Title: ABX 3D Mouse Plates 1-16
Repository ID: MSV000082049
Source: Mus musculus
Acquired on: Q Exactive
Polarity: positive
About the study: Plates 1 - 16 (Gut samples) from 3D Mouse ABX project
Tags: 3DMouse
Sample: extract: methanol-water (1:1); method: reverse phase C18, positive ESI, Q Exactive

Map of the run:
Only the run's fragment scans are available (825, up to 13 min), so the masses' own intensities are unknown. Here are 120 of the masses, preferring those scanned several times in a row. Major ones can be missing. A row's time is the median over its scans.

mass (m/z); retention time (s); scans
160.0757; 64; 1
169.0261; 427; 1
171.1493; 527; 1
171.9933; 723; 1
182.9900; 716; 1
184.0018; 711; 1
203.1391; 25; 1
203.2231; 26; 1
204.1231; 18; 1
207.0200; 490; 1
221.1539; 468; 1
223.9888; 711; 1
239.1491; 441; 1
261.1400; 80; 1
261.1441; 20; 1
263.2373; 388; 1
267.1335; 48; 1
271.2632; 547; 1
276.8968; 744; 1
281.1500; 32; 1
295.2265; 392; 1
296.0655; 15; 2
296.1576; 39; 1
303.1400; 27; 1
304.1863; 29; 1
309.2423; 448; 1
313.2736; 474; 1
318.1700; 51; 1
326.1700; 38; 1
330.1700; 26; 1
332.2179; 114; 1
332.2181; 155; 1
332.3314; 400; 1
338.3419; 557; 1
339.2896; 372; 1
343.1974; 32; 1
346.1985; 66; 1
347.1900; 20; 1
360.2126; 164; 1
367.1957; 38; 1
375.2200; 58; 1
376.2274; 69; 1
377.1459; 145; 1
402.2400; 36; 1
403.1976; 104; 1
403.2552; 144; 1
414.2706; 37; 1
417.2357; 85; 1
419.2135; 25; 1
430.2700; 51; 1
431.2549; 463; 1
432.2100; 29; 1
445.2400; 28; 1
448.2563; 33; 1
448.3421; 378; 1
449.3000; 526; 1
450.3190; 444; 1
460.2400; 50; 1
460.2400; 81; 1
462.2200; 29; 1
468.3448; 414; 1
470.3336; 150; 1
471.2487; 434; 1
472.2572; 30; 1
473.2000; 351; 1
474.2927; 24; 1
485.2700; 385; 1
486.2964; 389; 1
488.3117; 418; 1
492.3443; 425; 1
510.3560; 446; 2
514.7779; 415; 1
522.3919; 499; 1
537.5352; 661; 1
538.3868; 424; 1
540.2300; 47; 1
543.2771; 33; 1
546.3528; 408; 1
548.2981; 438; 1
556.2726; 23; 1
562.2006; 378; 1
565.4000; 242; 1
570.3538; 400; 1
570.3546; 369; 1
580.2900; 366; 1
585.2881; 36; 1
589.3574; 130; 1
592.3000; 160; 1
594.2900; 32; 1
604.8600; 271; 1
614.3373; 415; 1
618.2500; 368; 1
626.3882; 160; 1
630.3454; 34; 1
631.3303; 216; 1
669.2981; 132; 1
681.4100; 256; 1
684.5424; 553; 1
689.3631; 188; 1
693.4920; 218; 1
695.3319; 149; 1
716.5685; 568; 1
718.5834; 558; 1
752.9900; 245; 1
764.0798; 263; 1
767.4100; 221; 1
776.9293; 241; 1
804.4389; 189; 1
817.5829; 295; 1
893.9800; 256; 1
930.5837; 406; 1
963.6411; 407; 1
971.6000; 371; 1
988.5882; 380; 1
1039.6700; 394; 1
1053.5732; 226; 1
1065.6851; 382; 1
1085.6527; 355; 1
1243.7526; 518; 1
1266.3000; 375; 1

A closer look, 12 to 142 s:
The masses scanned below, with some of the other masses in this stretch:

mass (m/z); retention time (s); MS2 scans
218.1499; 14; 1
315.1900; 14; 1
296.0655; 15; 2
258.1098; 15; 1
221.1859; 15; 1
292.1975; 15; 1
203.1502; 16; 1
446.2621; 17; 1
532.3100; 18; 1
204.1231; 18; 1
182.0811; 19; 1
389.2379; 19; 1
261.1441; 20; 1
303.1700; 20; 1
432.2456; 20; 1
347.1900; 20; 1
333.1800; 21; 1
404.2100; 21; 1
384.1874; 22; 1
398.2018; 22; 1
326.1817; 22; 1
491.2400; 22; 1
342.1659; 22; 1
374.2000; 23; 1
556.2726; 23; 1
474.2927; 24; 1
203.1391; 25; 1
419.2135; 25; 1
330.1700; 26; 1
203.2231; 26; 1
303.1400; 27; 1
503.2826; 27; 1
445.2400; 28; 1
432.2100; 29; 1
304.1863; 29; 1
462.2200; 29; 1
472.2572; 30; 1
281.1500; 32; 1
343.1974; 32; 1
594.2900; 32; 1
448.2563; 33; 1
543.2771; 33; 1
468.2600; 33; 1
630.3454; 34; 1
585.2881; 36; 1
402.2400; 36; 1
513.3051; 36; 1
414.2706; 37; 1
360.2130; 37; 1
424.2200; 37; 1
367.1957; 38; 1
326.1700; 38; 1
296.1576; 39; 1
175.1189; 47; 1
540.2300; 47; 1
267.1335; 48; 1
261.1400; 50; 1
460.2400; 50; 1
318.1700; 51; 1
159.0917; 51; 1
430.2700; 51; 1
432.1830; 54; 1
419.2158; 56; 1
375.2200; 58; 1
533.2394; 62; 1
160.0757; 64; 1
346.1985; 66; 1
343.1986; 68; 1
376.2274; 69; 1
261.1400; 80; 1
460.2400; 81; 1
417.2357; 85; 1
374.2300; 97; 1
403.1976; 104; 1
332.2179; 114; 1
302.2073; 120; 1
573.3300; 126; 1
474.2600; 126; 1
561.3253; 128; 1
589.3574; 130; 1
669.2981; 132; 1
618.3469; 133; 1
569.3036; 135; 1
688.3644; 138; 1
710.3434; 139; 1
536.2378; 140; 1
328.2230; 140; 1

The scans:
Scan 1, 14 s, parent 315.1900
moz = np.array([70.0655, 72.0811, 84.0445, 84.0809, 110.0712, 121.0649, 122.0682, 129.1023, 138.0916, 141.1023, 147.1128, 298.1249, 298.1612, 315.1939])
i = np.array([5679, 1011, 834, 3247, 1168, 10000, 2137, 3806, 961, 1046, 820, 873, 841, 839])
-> Fragments with one fitting formula: 147.1128 C6H15N2O2+, 141.1023 C7H13N2O+, 138.0916 C8H12NO+, 129.1023 C6H13N2O+, 121.0649 C8H9O+, 110.0712 C5H8N3+, 84.0809 C5H10N+, 84.0445 C4H6NO+, 72.0811 C4H10N+, 70.0655 C4H8N+. Often a marker: 84.0809 (lysine or pipecolate immonium), 70.0655 (proline immonium); isomers are possible. No confident formula. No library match.

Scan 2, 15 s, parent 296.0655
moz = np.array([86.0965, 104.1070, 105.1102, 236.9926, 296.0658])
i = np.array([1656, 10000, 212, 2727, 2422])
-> Likely Glycero-3-phosphocholine, C[N+](C)(C)CCOP(=O)([O-])OCC(O)CO (C8H20NO6P, [M+K]+). Likely class: Glycerophospholipids.
Structure candidates for C8H20NO6P [M+K]+, most likely first:
Glycero-3-phosphocholine, C[N+](C)(C)CCOP(=O)([O-])OCC(O)CO, p=87%
not listed, p=13%
Peaks:
86.0965: C5H12N+
104.1070: C5H14NO+ choline
236.9926: C5H11KO6P+ loss of C3H9N
296.0658: C8H20KNO6P+ precursor

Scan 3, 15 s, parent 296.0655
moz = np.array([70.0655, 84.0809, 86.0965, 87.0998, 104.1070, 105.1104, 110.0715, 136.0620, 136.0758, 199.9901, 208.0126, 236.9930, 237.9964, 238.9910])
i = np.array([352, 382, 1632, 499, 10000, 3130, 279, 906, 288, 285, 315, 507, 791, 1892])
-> [M+K]+ of C8H20NO6P; a weak lead is Glycero-3-phosphocholine, C[N+](C)(C)CCOP(=O)([O-])OCC(O)CO or something close to it. This ion alone may not settle the call.
Peaks:
86.0965: C5H12N+
104.1070: C5H14NO+
236.9930: C5H11KO6P+ loss of C3H9N

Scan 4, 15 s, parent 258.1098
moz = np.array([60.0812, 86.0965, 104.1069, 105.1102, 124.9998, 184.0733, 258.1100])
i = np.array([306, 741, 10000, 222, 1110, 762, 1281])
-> Elutes with scan 2, and together they fit one molecule, C8H20NO6P, as [M+K]+ there and [M+H]+ here. Glycero-3-phosphocholine, C8H20NO6P, [M+H]+, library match (level 2). SMILES [O-]P(=O)(OCC[N+](C)(C)C)OCC(O)CO. Compound class: Glycerophospholipids.
Peaks:
60.0812: C3H10N+
86.0965: C5H12N+
104.1069: C5H14NO+
124.9998: C2H6O4P+
184.0733: C5H15NO4P+ loss of C3H6O2
258.1100: C8H21NO6P+ precursor

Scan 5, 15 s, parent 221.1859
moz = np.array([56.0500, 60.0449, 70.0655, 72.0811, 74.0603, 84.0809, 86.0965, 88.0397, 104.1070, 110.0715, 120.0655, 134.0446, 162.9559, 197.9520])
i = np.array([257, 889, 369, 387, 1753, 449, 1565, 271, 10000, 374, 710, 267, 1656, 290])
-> Tentative formulas, best first: C10H25N2O3+, score 0.50. Under C10H25N2O3+: peaks explained: 120.0655 C4H10NO3+, 104.1070 C5H14NO+, 86.0965 C5H12N+, 84.0809 C5H10N+, 74.0603 C3H8NO+, 60.0449 C2H6NO+. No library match.

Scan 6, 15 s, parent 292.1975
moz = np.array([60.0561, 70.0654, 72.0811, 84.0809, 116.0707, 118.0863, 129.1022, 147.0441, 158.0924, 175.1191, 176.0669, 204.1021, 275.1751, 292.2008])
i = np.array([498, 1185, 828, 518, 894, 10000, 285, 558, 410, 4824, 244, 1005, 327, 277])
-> Ion formula probably C11H26N5O4+. This ion alone may not settle the call.
Peaks:
70.0654: C4H8N+
72.0811: C4H10N+
84.0809: C5H10N+
116.0707: C5H10NO2+
118.0863: C5H12NO2+
158.0924: C6H12N3O2+
175.1191: C6H15N4O2+
292.2008: C11H26N5O4+ precursor

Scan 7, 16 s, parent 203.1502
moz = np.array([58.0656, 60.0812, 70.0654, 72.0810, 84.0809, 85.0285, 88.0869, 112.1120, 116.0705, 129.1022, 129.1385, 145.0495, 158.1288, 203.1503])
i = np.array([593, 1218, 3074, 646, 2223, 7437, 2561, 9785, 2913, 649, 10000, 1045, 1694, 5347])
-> Likely formula C8H18N4O2 ([M+H]+, ion C8H19N4O2+). Likely class: Carboxylic acids and derivatives.
Structure candidates for C8H18N4O2 [M+H]+, most likely first:
Symmetric dimethylarginine, CN=C(NC)NCCCC(N)C(=O)O, p=23%
not listed, p=77%
Peaks:
58.0656: C3H8N+
60.0812: C3H10N+
70.0654: C4H8N+
72.0810: C4H10N+
84.0809: C5H10N+
85.0285: C4H5O2+
88.0869: C3H10N3+
112.1120: C7H14N+ loss of CH5N3O2
116.0705: C5H10NO2+ loss of C3H9N3
129.1022: C6H13N2O+ loss of C2H6N2O
129.1385: C7H17N2+ loss of CH2N2O2
158.1288: C7H16N3O+ loss of CH3NO
203.1503: C8H19N4O2+ precursor

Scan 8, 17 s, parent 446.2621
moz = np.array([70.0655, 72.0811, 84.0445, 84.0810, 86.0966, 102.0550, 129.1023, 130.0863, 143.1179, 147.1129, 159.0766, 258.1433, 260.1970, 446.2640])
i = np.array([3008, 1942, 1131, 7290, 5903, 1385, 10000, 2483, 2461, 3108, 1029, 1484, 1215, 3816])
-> Likely formula C19H35N5O7 ([M+H]+, ion C19H36N5O7+).
Peaks:
70.0655: C4H8N+
72.0811: C4H10N+
84.0445: C4H6NO+
84.0810: C5H10N+
86.0966: C5H12N+
102.0550: C4H8NO2+
129.1023: C6H13N2O+
130.0863: C6H12NO2+
143.1179: C7H15N2O+
147.1129: C6H15N2O2+
159.0766: C6H11N2O3+
260.1970: C12H26N3O3+
446.2640: C19H36N5O7+ precursor

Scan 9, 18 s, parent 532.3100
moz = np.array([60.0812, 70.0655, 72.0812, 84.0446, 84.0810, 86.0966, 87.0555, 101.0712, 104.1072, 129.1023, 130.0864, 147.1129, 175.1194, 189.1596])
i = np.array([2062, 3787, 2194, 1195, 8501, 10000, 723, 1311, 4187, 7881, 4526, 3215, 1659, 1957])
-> Fragments with one fitting formula: 147.1129 C6H15N2O2+, 130.0864 C6H12NO2+, 129.1023 C6H13N2O+, 104.1072 C5H14NO+, 101.0712 C4H9N2O+, 87.0555 C3H7N2O+, 86.0966 C5H12N+, 84.0810 C5H10N+, 84.0446 C4H6NO+, 72.0812 C4H10N+, 70.0655 C4H8N+, 60.0812 C3H10N+. Often a marker: 104.1072 (choline), 86.0966 (leucine or isoleucine immonium), 84.0810 (lysine or pipecolate immonium); isomers are possible. No confident formula. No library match.

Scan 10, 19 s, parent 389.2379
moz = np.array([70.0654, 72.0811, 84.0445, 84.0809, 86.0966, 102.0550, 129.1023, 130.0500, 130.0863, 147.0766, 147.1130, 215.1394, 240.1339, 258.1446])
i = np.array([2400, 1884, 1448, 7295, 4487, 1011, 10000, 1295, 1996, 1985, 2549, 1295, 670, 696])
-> [M+H]+ of C17H32N4O6; a weak lead is glutamylleucyllysine, CC(C)CC(NC(=O)C(N)CCC(=O)O)C(=O)NC(CCCCN)C(=O)O or something close to it. Likely class: Polypeptides.
Structure candidates for C17H32N4O6 [M+H]+, most likely first:
glutamylleucyllysine, CC(C)CC(NC(=O)C(N)CCC(=O)O)C(=O)NC(CCCCN)C(=O)O, p=21%
leucylglutamyllysine, CC(C)CC(N)C(=O)NC(CCC(=O)O)C(=O)NC(CCCCN)C(=O)O, p=9%
glutamylisoleucyllysine, CCC(C)C(NC(=O)C(N)CCC(=O)O)C(=O)NC(CCCCN)C(=O)O, p=6%
IEK, CCC(C)C(N)C(=O)NC(CCC(=O)O)C(=O)NC(CCCCN)C(=O)O, p=4%
not listed, p=60%
Peaks:
70.0654: C4H8N+
72.0811: C4H10N+
84.0445: C4H6NO+
84.0809: C5H10N+
86.0966: C5H12N+
102.0550: C4H8NO2+
129.1023: C6H13N2O+
130.0500: C5H8NO3+
130.0863: C6H12NO2+
147.0766: C5H11N2O3+
147.1130: C6H15N2O2+
215.1394: C10H19N2O3+
240.1339: C11H18N3O3+
258.1446: C11H20N3O4+

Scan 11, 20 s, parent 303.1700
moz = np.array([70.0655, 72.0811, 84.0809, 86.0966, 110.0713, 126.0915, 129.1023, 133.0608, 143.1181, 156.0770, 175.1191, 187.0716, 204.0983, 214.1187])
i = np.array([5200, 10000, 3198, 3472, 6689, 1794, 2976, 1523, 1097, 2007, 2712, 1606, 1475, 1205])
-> Fragments with one fitting formula: 143.1181 C7H15N2O+, 129.1023 C6H13N2O+, 126.0915 C7H12NO+, 110.0713 C5H8N3+, 86.0966 C5H12N+, 84.0809 C5H10N+, 72.0811 C4H10N+, 70.0655 C4H8N+. Often a marker: 110.0713 (histidine immonium), 86.0966 (leucine or isoleucine immonium), 84.0809 (lysine or pipecolate immonium); isomers are possible. No confident formula. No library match.

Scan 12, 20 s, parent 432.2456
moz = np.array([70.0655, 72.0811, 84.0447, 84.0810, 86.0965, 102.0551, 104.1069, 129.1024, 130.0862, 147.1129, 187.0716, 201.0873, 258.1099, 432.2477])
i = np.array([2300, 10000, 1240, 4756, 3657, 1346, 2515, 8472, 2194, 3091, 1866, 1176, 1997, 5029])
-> Ion formula probably C18H34N5O7+.
Peaks:
70.0655: C4H8N+
72.0811: C4H10N+
84.0447: C4H6NO+
84.0810: C5H10N+
86.0965: C5H12N+
102.0551: C4H8NO2+
104.1069: C5H14NO+
129.1024: C6H13N2O+
130.0862: C6H12NO2+
147.1129: C6H15N2O2+
187.0716: C7H11N2O4+
201.0873: C8H13N2O4+
432.2477: C18H34N5O7+ precursor

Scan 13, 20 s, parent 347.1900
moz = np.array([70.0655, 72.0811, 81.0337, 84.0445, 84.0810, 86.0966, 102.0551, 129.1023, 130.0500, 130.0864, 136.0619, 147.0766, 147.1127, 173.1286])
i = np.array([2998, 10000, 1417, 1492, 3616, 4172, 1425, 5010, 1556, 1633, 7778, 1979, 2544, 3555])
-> Fragments with one fitting formula: 173.1286 C8H17N2O2+, 147.1127 C6H15N2O2+, 147.0766 C5H11N2O3+, 136.0619 C5H6N5+, 130.0864 C6H12NO2+, 130.0500 C5H8NO3+, 129.1023 C6H13N2O+, 102.0551 C4H8NO2+, 86.0966 C5H12N+, 84.0810 C5H10N+, 84.0445 C4H6NO+, 81.0337 C5H5O+, 72.0811 C4H10N+, 70.0655 C4H8N+. Often a marker: 136.0619 (protonated adenine), 86.0966 (leucine or isoleucine immonium), 84.0810 (lysine or pipecolate immonium); isomers are possible. No confident formula. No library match.

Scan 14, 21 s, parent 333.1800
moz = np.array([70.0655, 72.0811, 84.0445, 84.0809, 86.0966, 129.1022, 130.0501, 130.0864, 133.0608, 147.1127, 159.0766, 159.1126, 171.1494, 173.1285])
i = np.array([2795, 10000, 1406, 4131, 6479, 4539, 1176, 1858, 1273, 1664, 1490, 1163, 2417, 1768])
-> Tentative formulas, best first: C18H25N2O4+, score 0.79. If right, neutral C18H24N2O4, [M+H]+. Under C18H25N2O4+: fragments: 173.1285 C8H17N2O2+, 171.1494 C9H19N2O+, 159.1126 C7H15N2O2+, 159.0766 C6H11N2O3+, 147.1127 C6H15N2O2+, 133.0608 C4H9N2O3+, 130.0864 C6H12NO2+, 130.0501 C5H8NO3+, 129.1022 C6H13N2O+, 86.0966 C5H12N+, 84.0809 C5H10N+, 84.0445 C4H6NO+, 72.0811 C4H10N+, 70.0655 C4H8N+. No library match.

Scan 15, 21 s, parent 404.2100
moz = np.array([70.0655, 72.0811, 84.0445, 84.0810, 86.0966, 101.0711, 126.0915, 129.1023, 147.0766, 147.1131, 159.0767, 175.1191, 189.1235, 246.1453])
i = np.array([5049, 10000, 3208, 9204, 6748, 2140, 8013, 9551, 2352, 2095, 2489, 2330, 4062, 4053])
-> Fragments with one fitting formula: 159.0767 C6H11N2O3+, 147.1131 C6H15N2O2+, 147.0766 C5H11N2O3+, 129.1023 C6H13N2O+, 126.0915 C7H12NO+, 101.0711 C4H9N2O+, 86.0966 C5H12N+, 84.0810 C5H10N+, 84.0445 C4H6NO+, 72.0811 C4H10N+, 70.0655 C4H8N+. Often a marker: 86.0966 (leucine or isoleucine immonium), 84.0810 (lysine or pipecolate immonium), 84.0445 (glutamate or glutamine fragment); isomers are possible. No confident formula. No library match.

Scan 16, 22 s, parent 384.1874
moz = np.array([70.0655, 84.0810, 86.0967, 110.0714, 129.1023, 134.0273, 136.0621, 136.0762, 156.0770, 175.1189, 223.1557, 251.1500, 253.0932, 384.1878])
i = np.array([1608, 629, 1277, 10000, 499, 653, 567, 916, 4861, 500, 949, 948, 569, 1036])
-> [M+H]+ of C16H25N5O6; a weak lead is CC(C)CC(NC(=O)C(Cc1cnc[nH]1)NC(=O)C(N)CC(=O)O)C(=O)O or something close to it. Likely class: Polypeptides.
Peaks:
70.0655: C4H8N+
84.0810: C5H10N+
86.0967: C5H12N+
110.0714: C5H8N3+
129.1023: C6H13N2O+
136.0621: C5H6N5+
136.0762: C8H10NO+
156.0770: C6H10N3O2+
175.1189: C6H15N4O2+
223.1557: C11H19N4O+
253.0932: C10H13N4O4+
384.1878: C16H26N5O6+ precursor

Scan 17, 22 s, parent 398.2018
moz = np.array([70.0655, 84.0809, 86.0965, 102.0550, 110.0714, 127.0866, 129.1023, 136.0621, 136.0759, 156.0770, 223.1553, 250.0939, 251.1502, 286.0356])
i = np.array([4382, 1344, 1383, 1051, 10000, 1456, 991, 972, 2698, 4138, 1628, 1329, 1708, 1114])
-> Ion formula probably C17H28N5O6+. A better scan would help confirm this.
Peaks:
70.0655: C4H8N+
84.0809: C5H10N+
86.0965: C5H12N+
102.0550: C4H8NO2+
110.0714: C5H8N3+
127.0866: C6H11N2O+
129.1023: C6H13N2O+
136.0621: C5H6N5+
136.0759: C8H10NO+
156.0770: C6H10N3O2+
223.1553: C11H19N4O+
250.0939: C10H12N5O3+

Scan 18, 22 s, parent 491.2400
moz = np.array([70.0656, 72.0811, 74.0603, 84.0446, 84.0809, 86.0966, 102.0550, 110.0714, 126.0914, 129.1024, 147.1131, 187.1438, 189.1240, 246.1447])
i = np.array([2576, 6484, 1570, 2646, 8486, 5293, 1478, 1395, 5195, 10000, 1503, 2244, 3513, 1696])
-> Fragments with one fitting formula: 147.1131 C6H15N2O2+, 129.1024 C6H13N2O+, 126.0914 C7H12NO+, 110.0714 C5H8N3+, 102.0550 C4H8NO2+, 86.0966 C5H12N+, 84.0809 C5H10N+, 84.0446 C4H6NO+, 74.0603 C3H8NO+, 72.0811 C4H10N+, 70.0656 C4H8N+. Often a marker: 86.0966 (leucine or isoleucine immonium), 84.0809 (lysine or pipecolate immonium), 84.0446 (glutamate or glutamine fragment); isomers are possible. No confident formula. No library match.

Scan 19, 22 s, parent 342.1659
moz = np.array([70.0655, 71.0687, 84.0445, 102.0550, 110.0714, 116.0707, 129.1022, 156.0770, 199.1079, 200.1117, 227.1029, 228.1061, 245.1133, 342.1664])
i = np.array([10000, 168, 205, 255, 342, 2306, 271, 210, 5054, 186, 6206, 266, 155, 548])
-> Likely Pro-Glu-Pro, O=C(O)CCC(NC(=O)C1CCCN1)C(=O)N1CCCC1C(=O)O or a close isomer (C15H23N3O6, [M+H]+). Likely class: Polypeptides.
Peaks:
70.0655: C4H8N+
116.0707: C5H10NO2+
199.1079: C9H15N2O3+
227.1029: C10H15N2O4+
342.1664: C15H24N3O6+ precursor

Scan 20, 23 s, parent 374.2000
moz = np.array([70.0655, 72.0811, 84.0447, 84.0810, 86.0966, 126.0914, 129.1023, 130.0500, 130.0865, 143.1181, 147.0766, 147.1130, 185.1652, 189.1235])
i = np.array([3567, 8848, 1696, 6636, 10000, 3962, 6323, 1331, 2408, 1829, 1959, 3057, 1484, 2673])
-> Fragments with one fitting formula: 147.1130 C6H15N2O2+, 147.0766 C5H11N2O3+, 143.1181 C7H15N2O+, 130.0865 C6H12NO2+, 130.0500 C5H8NO3+, 129.1023 C6H13N2O+, 126.0914 C7H12NO+, 86.0966 C5H12N+, 84.0810 C5H10N+, 84.0447 C4H6NO+, 72.0811 C4H10N+, 70.0655 C4H8N+. Often a marker: 86.0966 (leucine or isoleucine immonium), 84.0810 (lysine or pipecolate immonium), 84.0447 (glutamate or glutamine fragment); isomers are possible. No confident formula. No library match.

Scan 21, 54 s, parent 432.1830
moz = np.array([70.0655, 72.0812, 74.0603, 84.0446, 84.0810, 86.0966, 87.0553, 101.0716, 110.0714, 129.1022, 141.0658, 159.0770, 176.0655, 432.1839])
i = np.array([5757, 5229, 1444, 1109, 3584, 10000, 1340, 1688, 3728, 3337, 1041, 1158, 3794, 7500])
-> Fragments with one fitting formula: 159.0770 C6H11N2O3+, 141.0658 C6H9N2O2+, 129.1022 C6H13N2O+, 110.0714 C5H8N3+, 101.0716 C4H9N2O+, 87.0553 C3H7N2O+, 86.0966 C5H12N+, 84.0810 C5H10N+, 84.0446 C4H6NO+, 74.0603 C3H8NO+, 72.0812 C4H10N+, 70.0655 C4H8N+. Often a marker: 110.0714 (histidine immonium), 86.0966 (leucine or isoleucine immonium), 84.0810 (lysine or pipecolate immonium); isomers are possible. Tentative formulas, best first: C14H30N3O12+, score 0.12. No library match.

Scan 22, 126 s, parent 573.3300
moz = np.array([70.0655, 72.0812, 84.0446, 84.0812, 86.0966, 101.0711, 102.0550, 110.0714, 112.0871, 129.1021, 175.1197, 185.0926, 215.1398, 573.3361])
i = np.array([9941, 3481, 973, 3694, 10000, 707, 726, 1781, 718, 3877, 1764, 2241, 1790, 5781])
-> Fragments with one fitting formula: 129.1021 C6H13N2O+, 112.0871 C5H10N3+, 110.0714 C5H8N3+, 102.0550 C4H8NO2+, 101.0711 C4H9N2O+, 86.0966 C5H12N+, 84.0812 C5H10N+, 84.0446 C4H6NO+, 72.0812 C4H10N+, 70.0655 C4H8N+. Often a marker: 110.0714 (histidine immonium), 86.0966 (leucine or isoleucine immonium), 84.0812 (lysine or pipecolate immonium); isomers are possible. No confident formula. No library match.

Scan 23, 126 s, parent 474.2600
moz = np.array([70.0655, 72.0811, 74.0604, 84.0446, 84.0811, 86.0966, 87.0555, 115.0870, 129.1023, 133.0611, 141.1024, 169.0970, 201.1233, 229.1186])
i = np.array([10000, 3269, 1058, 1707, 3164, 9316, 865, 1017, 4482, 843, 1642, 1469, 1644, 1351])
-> Fragments with one fitting formula: 141.1024 C7H13N2O+, 129.1023 C6H13N2O+, 115.0870 C5H11N2O+, 87.0555 C3H7N2O+, 86.0966 C5H12N+, 84.0811 C5H10N+, 84.0446 C4H6NO+, 74.0604 C3H8NO+, 72.0811 C4H10N+, 70.0655 C4H8N+. Often a marker: 86.0966 (leucine or isoleucine immonium), 84.0811 (lysine or pipecolate immonium), 84.0446 (glutamate or glutamine fragment); isomers are possible. Tentative formulas, best first: C25H36N3O6+, score 0.46. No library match.

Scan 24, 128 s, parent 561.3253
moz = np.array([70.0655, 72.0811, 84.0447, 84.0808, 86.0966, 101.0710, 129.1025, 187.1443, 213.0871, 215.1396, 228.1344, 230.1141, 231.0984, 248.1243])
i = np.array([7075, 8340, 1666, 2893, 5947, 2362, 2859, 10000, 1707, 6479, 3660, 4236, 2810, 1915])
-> Likely formula C24H44N6O9 ([M+H]+, ion C24H45N6O9+).
Peaks:
70.0655: C4H8N+
72.0811: C4H10N+
84.0447: C4H6NO+
84.0808: C5H10N+
86.0966: C5H12N+
101.0710: C4H9N2O+
129.1025: C6H13N2O+
187.1443: C9H19N2O2+
213.0871: C9H13N2O4+
215.1396: C10H19N2O3+
228.1344: C10H18N3O3+
230.1141: C9H16N3O4+
248.1243: C9H18N3O5+

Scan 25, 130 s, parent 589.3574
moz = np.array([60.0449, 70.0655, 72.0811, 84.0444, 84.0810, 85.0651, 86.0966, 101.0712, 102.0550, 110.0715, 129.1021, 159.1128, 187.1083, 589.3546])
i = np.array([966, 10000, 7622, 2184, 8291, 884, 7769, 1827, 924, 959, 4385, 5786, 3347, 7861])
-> Fragments with one fitting formula: 159.1128 C7H15N2O2+, 110.0715 C5H8N3+, 102.0550 C4H8NO2+, 101.0712 C4H9N2O+, 86.0966 C5H12N+, 85.0651 C5H9O+, 84.0810 C5H10N+, 84.0444 C4H6NO+, 72.0811 C4H10N+, 70.0655 C4H8N+, 60.0449 C2H6NO+. Often a marker: 86.0966 (leucine or isoleucine immonium), 84.0810 (lysine or pipecolate immonium), 84.0444 (glutamate or glutamine fragment); isomers are possible. No confident formula. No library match.

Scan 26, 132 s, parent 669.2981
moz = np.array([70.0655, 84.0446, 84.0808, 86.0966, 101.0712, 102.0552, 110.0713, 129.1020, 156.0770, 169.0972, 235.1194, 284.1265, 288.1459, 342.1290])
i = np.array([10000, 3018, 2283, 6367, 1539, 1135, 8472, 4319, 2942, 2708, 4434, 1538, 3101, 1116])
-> Ion formula probably C31H41N8O9+.
Peaks:
70.0655: C4H8N+
84.0446: C4H6NO+
84.0808: C5H10N+
86.0966: C5H12N+
101.0712: C4H9N2O+
102.0552: C4H8NO2+
110.0713: C5H8N3+
129.1020: C6H13N2O+
156.0770: C6H10N3O2+
169.0972: C8H13N2O2+
235.1194: C11H15N4O2+
284.1265: C13H14N7O+
288.1459: C14H18N5O2+

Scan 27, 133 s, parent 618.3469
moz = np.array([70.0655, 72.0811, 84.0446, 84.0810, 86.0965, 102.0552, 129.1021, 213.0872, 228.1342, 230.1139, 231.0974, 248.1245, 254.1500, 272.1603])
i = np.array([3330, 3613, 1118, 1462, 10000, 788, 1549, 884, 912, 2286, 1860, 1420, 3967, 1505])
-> Ion formula probably C26H48N7O10+.
Structure candidates for C26H47N7O10 [M+H]+, most likely first:
CC(C)CC(NC(=O)C(NC(=O)CN)C(C)O)C(=O)NC(C(=O)NC(CCC(N)=O)C(=O)NC(C(=O)O)C(C)O)C(C)C (in silico), p=12%
not listed, p=88%
Peaks:
70.0655: C4H8N+
72.0811: C4H10N+
84.0446: C4H6NO+
84.0810: C5H10N+
86.0965: C5H12N+
102.0552: C4H8NO2+
129.1021: C6H13N2O+
213.0872: C9H13N2O4+
228.1342: C10H18N3O3+
230.1139: C9H16N3O4+
231.0974: C9H15N2O5+
248.1245: C9H18N3O5+
254.1500: C12H20N3O3+
272.1603: C12H22N3O4+

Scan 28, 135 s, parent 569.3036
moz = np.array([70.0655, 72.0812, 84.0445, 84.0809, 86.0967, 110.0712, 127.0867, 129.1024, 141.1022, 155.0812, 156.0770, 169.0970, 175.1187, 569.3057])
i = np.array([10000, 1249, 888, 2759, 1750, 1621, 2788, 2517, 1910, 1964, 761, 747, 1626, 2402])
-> The ion is C24H41N8O8+. Likely class: Polypeptides. A better scan would help confirm this.
Peaks:
70.0655: C4H8N+
72.0812: C4H10N+
84.0445: C4H6NO+
84.0809: C5H10N+
86.0967: C5H12N+
110.0712: C5H8N3+
127.0867: C6H11N2O+
129.1024: C6H13N2O+
141.1022: C7H13N2O+
155.0812: C7H11N2O2+
156.0770: C6H10N3O2+
169.0970: C8H13N2O2+
175.1187: C6H15N4O2+
569.3057: C24H41N8O8+ precursor

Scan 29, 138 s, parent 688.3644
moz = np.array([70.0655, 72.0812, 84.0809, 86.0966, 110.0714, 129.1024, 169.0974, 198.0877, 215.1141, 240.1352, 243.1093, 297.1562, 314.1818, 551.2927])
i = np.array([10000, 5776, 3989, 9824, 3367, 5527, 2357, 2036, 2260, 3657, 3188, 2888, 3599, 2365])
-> Fragments with one fitting formula: 169.0974 C8H13N2O2+, 129.1024 C6H13N2O+, 110.0714 C5H8N3+, 86.0966 C5H12N+, 84.0809 C5H10N+, 72.0812 C4H10N+, 70.0655 C4H8N+. Often a marker: 110.0714 (histidine immonium), 86.0966 (leucine or isoleucine immonium), 84.0809 (lysine or pipecolate immonium); isomers are possible. No confident formula. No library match.

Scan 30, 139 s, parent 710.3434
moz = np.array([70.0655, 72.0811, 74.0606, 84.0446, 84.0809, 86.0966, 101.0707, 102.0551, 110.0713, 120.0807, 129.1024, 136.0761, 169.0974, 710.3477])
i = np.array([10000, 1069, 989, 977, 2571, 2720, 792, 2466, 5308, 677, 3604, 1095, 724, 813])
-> Fragments with one fitting formula: 169.0974 C8H13N2O2+, 136.0761 C8H10NO+, 129.1024 C6H13N2O+, 120.0807 C8H10N+, 110.0713 C5H8N3+, 102.0551 C4H8NO2+, 101.0707 C4H9N2O+, 86.0966 C5H12N+, 84.0809 C5H10N+, 84.0446 C4H6NO+, 74.0606 C3H8NO+, 72.0811 C4H10N+, 70.0655 C4H8N+. Often a marker: 110.0713 (histidine immonium), 86.0966 (leucine or isoleucine immonium), 84.0809 (lysine or pipecolate immonium); isomers are possible. No confident formula. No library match.

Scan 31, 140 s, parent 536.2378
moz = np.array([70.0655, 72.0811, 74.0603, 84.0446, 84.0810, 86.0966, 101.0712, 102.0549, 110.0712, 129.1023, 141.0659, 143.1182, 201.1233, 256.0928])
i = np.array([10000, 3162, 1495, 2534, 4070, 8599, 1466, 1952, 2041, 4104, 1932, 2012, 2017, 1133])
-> Ion formula probably C21H38N5O9S+.
Peaks:
70.0655: C4H8N+
72.0811: C4H10N+
74.0603: C3H8NO+
84.0446: C4H6NO+
84.0810: C5H10N+
86.0966: C5H12N+
101.0712: C4H9N2O+
102.0549: C4H8NO2+
110.0712: C5H8N3+
129.1023: C6H13N2O+
141.0659: C6H9N2O2+
143.1182: C7H15N2O+
201.1233: C9H17N2O3+
256.0928: C10H14N3O5+

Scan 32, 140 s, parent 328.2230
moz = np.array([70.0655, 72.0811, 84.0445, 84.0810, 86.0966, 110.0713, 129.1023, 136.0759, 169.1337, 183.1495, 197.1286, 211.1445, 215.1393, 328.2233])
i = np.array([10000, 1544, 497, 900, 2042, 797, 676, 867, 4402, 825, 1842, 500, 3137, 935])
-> Likely formula C16H29N3O4 ([M+H]+, ion C16H30N3O4+).
Structure candidates for C16H29N3O4 [M+H]+, most likely first:
Ile-Pro-Val, CCC(C)C(N)C(=O)N1CCCC1C(=O)NC(C(=O)O)C(C)C, p=28%
Leu-Pro-Val, CC(C)CC(N)C(=O)N1CCCC1C(=O)NC(C(=O)O)C(C)C, p=10%
CCC(C)C(NC(=O)C1CCCN1C(=O)C(N)C(C)C)C(=O)O, p=3%
not listed, p=59%
Peaks:
70.0655: C4H8N+
72.0811: C4H10N+
84.0445: C4H6NO+
84.0810: C5H10N+
86.0966: C5H12N+
110.0713: C5H8N3+
129.1023: C6H13N2O+
136.0759: C8H10NO+
169.1337: C9H17N2O+
183.1495: C10H19N2O+
197.1286: C10H17N2O2+
211.1445: C11H19N2O2+
215.1393: C10H19N2O3+
328.2233: C16H30N3O4+ precursor

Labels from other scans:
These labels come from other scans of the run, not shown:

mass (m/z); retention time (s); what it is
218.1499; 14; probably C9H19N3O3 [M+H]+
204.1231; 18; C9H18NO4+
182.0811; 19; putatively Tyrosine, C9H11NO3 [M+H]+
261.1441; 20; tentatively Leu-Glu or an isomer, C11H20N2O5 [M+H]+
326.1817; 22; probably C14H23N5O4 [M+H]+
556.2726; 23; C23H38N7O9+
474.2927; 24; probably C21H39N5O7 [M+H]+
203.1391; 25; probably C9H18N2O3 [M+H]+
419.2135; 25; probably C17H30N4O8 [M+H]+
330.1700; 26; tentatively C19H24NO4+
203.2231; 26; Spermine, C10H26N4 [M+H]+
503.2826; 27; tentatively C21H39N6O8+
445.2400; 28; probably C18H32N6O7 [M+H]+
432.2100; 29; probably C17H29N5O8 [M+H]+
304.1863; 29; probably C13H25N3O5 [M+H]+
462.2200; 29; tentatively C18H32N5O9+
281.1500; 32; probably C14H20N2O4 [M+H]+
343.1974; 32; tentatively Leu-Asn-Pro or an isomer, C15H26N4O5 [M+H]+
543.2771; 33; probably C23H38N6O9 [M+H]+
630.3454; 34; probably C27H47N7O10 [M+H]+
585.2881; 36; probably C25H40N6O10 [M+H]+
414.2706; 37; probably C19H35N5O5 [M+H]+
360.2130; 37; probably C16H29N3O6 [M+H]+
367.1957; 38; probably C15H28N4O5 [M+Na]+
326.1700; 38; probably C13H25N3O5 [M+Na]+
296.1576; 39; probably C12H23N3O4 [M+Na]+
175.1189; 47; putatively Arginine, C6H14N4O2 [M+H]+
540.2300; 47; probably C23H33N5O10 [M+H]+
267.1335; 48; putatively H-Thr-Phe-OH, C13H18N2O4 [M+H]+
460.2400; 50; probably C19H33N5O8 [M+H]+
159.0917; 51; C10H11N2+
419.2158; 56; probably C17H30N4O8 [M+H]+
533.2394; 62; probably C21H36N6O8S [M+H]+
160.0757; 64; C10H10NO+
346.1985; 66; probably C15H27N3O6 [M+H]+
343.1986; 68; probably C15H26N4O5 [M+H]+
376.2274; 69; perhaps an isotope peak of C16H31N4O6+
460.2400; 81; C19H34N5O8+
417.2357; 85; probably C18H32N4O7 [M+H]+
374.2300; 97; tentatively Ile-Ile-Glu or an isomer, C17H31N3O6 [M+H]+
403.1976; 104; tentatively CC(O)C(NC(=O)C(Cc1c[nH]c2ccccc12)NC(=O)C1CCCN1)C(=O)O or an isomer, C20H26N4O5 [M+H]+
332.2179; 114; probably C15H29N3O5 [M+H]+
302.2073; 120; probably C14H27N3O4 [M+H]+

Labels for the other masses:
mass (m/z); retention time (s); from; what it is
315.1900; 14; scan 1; unknown
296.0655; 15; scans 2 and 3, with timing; probably [M+K]+ of the molecule that gives 258.1098 (putatively Glycero-3-phosphocholine)
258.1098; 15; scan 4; putatively Glycero-3-phosphocholine, C8H20NO6P [M+H]+
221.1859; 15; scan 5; unknown
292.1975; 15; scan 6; tentatively C11H26N5O4+
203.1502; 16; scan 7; probably C8H18N4O2 [M+H]+
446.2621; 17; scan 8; probably C19H35N5O7 [M+H]+
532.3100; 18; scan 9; unknown
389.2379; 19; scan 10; tentatively glutamylleucyllysine or an isomer, C17H32N4O6 [M+H]+
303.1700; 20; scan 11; unknown
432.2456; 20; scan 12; tentatively C18H34N5O7+
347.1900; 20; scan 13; unknown
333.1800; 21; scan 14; unknown
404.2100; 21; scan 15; unknown
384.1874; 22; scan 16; tentatively CC(C)CC(NC(=O)C(Cc1cnc[nH]1)NC(=O)C(N)CC(=O)O)C(=O)O or an isomer, C16H25N5O6 [M+H]+
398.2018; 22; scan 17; tentatively C17H28N5O6+
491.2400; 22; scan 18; unknown
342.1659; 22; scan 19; likely Pro-Glu-Pro or an isomer, C15H23N3O6 [M+H]+
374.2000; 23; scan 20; unknown
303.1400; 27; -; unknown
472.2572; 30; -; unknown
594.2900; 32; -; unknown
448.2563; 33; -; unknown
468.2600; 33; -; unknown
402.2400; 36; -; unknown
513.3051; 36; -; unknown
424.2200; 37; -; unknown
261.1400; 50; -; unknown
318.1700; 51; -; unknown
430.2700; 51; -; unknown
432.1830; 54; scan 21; unknown
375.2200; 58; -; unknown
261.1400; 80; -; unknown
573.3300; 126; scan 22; unknown
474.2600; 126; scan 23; unknown
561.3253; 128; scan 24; probably C24H44N6O9 [M+H]+
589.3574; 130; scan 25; unknown
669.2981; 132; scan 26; tentatively C31H41N8O9+
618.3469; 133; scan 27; tentatively C26H48N7O10+
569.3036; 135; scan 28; probably C24H41N8O8+
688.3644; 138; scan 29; unknown
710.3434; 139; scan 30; unknown
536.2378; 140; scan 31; tentatively C21H38N5O9S+
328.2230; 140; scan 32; probably C16H29N3O4 [M+H]+

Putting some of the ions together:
- At 15 s, 2 masses probably come from one molecule, putatively Glycero-3-phosphocholine (C8H20NO6P): 258.1098 [M+H]+ and 296.0655 [M+K]+.